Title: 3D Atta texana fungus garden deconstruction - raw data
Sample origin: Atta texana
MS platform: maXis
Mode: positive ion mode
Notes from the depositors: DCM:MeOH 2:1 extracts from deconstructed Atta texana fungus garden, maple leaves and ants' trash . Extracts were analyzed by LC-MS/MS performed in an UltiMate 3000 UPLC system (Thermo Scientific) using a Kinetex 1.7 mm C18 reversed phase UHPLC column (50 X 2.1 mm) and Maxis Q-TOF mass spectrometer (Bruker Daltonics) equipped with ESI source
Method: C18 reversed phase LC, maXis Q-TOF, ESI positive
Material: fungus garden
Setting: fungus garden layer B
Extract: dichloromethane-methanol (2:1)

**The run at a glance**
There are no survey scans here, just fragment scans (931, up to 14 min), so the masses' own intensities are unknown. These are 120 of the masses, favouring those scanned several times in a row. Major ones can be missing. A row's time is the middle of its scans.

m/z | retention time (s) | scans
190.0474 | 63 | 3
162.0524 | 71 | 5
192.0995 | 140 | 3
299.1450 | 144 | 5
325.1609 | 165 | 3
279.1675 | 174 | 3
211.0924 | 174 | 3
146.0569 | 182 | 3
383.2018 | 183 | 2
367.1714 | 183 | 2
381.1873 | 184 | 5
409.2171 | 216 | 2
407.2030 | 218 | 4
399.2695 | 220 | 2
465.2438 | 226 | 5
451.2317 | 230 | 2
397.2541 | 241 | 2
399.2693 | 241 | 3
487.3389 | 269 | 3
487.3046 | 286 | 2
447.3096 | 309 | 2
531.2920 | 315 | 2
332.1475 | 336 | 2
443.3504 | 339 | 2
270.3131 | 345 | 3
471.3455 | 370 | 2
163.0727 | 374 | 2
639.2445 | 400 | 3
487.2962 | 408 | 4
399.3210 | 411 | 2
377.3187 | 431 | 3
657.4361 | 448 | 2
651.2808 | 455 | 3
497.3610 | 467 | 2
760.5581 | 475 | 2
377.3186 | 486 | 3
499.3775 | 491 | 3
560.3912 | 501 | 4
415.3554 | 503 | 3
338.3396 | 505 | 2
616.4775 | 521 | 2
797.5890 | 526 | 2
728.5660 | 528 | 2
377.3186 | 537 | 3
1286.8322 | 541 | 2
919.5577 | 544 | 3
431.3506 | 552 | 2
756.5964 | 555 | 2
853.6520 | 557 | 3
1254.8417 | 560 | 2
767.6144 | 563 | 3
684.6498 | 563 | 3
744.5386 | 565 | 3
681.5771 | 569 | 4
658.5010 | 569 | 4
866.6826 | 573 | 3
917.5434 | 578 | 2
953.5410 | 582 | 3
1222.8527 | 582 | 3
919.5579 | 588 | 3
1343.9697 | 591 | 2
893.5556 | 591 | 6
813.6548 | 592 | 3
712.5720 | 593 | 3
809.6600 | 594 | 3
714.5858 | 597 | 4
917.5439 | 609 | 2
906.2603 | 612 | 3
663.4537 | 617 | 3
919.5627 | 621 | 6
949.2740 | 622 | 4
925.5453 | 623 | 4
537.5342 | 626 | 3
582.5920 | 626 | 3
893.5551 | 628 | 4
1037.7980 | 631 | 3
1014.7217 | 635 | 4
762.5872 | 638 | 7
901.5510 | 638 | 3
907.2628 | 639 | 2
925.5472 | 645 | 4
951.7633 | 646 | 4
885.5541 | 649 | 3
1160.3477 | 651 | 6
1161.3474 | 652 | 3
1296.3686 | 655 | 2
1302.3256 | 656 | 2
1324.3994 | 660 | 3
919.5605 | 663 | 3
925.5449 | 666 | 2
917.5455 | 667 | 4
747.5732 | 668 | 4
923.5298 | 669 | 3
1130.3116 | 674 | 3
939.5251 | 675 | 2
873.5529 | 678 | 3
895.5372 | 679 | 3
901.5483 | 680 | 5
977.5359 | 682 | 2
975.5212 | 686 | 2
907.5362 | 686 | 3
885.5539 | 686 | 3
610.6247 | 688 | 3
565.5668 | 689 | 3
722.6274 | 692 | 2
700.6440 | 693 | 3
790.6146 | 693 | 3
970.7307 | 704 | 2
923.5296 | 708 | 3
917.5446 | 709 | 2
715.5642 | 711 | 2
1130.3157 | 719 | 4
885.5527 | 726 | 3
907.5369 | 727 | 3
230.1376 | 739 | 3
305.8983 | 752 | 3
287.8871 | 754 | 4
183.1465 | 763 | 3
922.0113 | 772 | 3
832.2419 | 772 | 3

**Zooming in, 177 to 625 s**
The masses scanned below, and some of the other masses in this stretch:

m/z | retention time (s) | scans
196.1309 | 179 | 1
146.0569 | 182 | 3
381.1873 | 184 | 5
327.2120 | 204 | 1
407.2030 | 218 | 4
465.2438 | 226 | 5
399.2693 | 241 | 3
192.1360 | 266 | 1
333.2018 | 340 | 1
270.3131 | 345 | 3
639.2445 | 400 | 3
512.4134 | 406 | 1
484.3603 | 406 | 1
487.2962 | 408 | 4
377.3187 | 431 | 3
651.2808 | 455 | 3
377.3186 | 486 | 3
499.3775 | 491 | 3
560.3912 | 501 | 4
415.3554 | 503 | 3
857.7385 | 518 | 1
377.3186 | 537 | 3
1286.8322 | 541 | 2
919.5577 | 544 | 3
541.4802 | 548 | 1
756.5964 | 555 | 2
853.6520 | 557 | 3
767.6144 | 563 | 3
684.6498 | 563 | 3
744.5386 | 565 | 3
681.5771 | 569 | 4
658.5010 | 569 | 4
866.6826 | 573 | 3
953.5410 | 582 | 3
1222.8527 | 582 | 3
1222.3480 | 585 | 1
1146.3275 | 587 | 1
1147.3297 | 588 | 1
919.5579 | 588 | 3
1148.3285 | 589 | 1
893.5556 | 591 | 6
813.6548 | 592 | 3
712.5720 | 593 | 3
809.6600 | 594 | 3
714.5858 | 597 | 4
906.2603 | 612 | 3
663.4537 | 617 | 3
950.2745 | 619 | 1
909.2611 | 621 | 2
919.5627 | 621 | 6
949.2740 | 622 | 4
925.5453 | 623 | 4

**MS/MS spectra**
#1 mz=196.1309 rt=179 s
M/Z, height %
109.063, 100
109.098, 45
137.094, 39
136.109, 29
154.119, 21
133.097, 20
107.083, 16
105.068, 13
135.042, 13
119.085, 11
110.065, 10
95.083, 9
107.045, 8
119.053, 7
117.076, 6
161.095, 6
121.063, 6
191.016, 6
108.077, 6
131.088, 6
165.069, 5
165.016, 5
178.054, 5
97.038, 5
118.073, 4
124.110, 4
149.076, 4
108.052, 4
Mass differences fit C3H9NO2 to 105.068. Low-mass fragments fit 133.097 C5H13N2O2+, 119.085 C9H11+.

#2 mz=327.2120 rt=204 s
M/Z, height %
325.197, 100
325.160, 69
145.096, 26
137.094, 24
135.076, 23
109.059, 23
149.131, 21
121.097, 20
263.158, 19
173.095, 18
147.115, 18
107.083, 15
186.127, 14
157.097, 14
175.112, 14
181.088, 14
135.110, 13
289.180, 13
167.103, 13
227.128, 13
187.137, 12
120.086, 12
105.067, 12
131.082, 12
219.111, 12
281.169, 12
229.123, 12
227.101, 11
Mass differences fit C2H6O to 281.169. Low-mass fragments fit 157.097 C7H13N2O2+, 121.097 C4H13N2O2+.

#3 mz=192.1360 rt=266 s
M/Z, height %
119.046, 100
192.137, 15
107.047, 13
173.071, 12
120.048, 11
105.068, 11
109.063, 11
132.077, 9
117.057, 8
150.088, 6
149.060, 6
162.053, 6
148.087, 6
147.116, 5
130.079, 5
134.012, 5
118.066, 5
Low-mass fragments fit 147.116 C11H15+, 118.066 C8H8N+.

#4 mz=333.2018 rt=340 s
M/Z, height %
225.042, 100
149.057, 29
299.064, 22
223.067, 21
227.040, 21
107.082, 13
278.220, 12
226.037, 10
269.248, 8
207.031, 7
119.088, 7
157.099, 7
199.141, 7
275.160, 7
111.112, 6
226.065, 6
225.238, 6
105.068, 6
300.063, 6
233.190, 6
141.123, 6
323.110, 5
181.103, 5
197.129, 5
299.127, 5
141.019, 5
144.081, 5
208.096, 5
Best ion formula, uncertain: C18H30NaO4+. Another ion of the same compound would help confirm this. Much of the strong signal is not assigned to this ion.

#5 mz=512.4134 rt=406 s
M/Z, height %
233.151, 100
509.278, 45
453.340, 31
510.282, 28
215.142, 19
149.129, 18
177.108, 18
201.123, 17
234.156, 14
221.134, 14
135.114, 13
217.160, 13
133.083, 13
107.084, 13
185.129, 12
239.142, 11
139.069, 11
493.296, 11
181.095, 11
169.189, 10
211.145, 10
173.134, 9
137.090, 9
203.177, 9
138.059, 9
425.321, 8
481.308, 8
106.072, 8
Mass differences fit C3H9N to 453.340.

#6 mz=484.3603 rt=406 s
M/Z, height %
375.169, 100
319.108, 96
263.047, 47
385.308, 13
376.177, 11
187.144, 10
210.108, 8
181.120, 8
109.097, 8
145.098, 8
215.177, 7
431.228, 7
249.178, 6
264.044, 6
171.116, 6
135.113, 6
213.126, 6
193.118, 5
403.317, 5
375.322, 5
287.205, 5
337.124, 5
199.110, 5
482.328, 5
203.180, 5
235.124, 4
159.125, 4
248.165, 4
Best ion formula, uncertain: C27H50NO6+. This scan alone may not settle the call. Much of the strong signal is not assigned to this ion.

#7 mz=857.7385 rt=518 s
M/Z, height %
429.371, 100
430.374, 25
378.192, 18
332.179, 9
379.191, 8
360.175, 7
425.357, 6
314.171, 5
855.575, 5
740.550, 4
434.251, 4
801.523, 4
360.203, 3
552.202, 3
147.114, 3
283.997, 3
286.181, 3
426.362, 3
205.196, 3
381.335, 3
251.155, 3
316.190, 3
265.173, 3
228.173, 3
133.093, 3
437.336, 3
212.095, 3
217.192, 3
Ion C58H97O4+, likely [2M+H]+ of C29H48O2; structure open. Class: Steroids and steroid derivatives. Another ion of the same compound would help confirm this.
Annotated peaks: 379.191 C24H27O4+ | 429.371 C29H49O2+

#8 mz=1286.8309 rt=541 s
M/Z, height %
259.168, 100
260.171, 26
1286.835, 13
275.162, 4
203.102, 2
Best ion formula, uncertain: C65H112N11O15+. This scan alone may not settle the call.

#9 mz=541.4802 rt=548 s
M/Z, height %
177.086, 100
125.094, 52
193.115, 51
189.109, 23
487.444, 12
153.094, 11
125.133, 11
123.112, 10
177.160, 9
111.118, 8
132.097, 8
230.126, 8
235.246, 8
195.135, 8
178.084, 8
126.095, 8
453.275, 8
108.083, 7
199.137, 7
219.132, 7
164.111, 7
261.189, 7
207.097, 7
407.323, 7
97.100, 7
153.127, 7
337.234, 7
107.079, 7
Low-mass fragments fit 125.133 C9H17+, 97.100 C7H13+.

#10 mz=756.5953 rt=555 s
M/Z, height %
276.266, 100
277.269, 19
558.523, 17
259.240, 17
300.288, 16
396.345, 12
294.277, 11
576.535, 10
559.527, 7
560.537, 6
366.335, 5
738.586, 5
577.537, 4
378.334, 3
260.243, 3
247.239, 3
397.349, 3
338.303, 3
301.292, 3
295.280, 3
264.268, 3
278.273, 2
Best ion formula, uncertain: C43H82NO9+. Another ion of the same compound would help confirm this.

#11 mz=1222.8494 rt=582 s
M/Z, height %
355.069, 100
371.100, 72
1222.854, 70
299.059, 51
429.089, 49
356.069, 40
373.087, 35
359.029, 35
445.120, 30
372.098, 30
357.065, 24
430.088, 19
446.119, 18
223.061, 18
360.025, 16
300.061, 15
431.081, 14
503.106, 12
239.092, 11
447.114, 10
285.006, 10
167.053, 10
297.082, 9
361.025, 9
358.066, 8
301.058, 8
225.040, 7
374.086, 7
Reads as siloxane background ion.

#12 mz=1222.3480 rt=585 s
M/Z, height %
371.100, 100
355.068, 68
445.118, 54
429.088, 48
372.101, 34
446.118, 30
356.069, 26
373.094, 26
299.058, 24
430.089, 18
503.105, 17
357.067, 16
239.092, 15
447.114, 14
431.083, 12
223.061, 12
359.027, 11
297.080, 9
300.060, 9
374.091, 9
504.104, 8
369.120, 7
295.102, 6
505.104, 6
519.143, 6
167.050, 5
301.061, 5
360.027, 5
Reads as siloxane background ion.

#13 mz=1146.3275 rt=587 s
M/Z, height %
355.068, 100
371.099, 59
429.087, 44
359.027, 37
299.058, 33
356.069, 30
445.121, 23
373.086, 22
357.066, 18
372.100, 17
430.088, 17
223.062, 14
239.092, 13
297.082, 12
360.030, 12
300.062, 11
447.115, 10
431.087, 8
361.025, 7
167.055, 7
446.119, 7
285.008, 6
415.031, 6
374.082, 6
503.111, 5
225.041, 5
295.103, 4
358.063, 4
Reads as siloxane background ion.

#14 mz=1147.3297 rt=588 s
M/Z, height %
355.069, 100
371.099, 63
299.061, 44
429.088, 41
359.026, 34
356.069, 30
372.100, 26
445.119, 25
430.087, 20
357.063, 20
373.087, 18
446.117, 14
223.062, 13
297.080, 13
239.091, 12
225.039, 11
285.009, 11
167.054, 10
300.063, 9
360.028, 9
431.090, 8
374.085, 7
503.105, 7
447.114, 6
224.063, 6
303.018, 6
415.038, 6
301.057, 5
Reads as siloxane background ion.

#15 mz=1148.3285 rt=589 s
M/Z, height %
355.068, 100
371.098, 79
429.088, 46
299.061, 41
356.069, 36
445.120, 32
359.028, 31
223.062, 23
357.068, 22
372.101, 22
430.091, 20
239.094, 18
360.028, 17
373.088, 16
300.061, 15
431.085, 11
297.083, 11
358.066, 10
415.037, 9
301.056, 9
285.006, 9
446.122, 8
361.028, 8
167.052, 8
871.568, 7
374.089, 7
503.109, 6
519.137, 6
Reads as siloxane background ion.

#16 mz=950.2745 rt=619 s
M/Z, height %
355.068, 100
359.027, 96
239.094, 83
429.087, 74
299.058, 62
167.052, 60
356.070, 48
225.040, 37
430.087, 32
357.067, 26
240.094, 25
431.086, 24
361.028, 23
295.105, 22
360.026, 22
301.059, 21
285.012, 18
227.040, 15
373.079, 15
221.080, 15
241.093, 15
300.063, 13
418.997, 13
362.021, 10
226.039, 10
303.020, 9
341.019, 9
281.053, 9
Reads as siloxane background ion.

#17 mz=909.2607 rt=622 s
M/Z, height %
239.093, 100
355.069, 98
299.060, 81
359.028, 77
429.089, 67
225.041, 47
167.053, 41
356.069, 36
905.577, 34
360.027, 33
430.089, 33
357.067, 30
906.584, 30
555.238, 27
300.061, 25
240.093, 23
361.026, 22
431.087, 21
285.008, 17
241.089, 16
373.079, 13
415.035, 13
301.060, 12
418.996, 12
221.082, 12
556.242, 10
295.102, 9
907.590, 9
Reads as siloxane background ion.

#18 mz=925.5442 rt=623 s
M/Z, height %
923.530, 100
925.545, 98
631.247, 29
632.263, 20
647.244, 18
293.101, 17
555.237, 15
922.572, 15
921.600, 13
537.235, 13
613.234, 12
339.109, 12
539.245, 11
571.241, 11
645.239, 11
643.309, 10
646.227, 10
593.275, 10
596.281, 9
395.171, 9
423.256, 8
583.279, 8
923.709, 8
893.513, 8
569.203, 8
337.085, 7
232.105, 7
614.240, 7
Ion C55H74N4NaO7+, likely [M+Na]+ of C55H74N4O7; structure open. Another ion of the same compound would help confirm this.
Annotated peaks: 232.105 C10H15N3NaO2+ | 337.085 C23H13O3+ | 423.256 C19H36N4NaO5+ | 596.281 C40H38NO4+ | 631.247 C38H35N2O7+ | 647.244 C35H36N4NaO7+ | 925.545 C55H74N4NaO7+ precursor

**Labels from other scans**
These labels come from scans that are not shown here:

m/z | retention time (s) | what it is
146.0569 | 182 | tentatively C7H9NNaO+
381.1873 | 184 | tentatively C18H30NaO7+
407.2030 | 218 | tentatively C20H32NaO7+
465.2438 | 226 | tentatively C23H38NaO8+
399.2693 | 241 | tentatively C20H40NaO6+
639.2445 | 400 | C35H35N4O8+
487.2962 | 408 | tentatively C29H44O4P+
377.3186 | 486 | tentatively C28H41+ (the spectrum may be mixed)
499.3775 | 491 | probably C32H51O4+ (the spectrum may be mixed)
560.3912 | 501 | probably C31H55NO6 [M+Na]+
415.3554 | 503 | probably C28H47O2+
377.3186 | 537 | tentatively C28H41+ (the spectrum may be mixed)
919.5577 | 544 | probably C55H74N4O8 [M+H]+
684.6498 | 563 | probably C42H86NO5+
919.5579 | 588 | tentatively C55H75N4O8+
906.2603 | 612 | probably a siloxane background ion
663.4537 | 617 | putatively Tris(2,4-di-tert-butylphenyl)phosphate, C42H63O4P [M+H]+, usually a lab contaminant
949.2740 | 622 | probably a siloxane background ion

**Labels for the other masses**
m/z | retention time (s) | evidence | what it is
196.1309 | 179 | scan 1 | unassigned
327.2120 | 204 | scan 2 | unassigned
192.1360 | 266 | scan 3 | unassigned
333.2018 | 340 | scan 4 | tentatively C18H30NaO4+ (the spectrum may be mixed)
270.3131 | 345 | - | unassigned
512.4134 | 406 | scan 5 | unassigned
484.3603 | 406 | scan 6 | tentatively C27H50NO6+ (the spectrum may be mixed)
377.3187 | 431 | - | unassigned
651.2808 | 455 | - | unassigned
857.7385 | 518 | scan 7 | probably C29H48O2 [2M+H]+
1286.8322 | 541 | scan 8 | tentatively C65H112N11O15+
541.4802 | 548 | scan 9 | unassigned
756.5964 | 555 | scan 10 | tentatively C43H82NO9+
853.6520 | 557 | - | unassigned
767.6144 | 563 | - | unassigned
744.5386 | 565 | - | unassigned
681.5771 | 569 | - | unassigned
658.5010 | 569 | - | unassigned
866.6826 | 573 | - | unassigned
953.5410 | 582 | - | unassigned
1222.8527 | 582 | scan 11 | probably a siloxane background ion
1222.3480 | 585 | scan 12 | probably a siloxane background ion
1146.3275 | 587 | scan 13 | probably a siloxane background ion
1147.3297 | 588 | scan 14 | probably a siloxane background ion
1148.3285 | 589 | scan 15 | probably a siloxane background ion
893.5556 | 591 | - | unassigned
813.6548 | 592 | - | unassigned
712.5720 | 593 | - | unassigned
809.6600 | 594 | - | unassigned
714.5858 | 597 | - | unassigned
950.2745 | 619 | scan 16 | probably a siloxane background ion
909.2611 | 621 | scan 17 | probably a siloxane background ion
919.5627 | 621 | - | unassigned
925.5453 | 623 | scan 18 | probably C55H74N4O7 [M+Na]+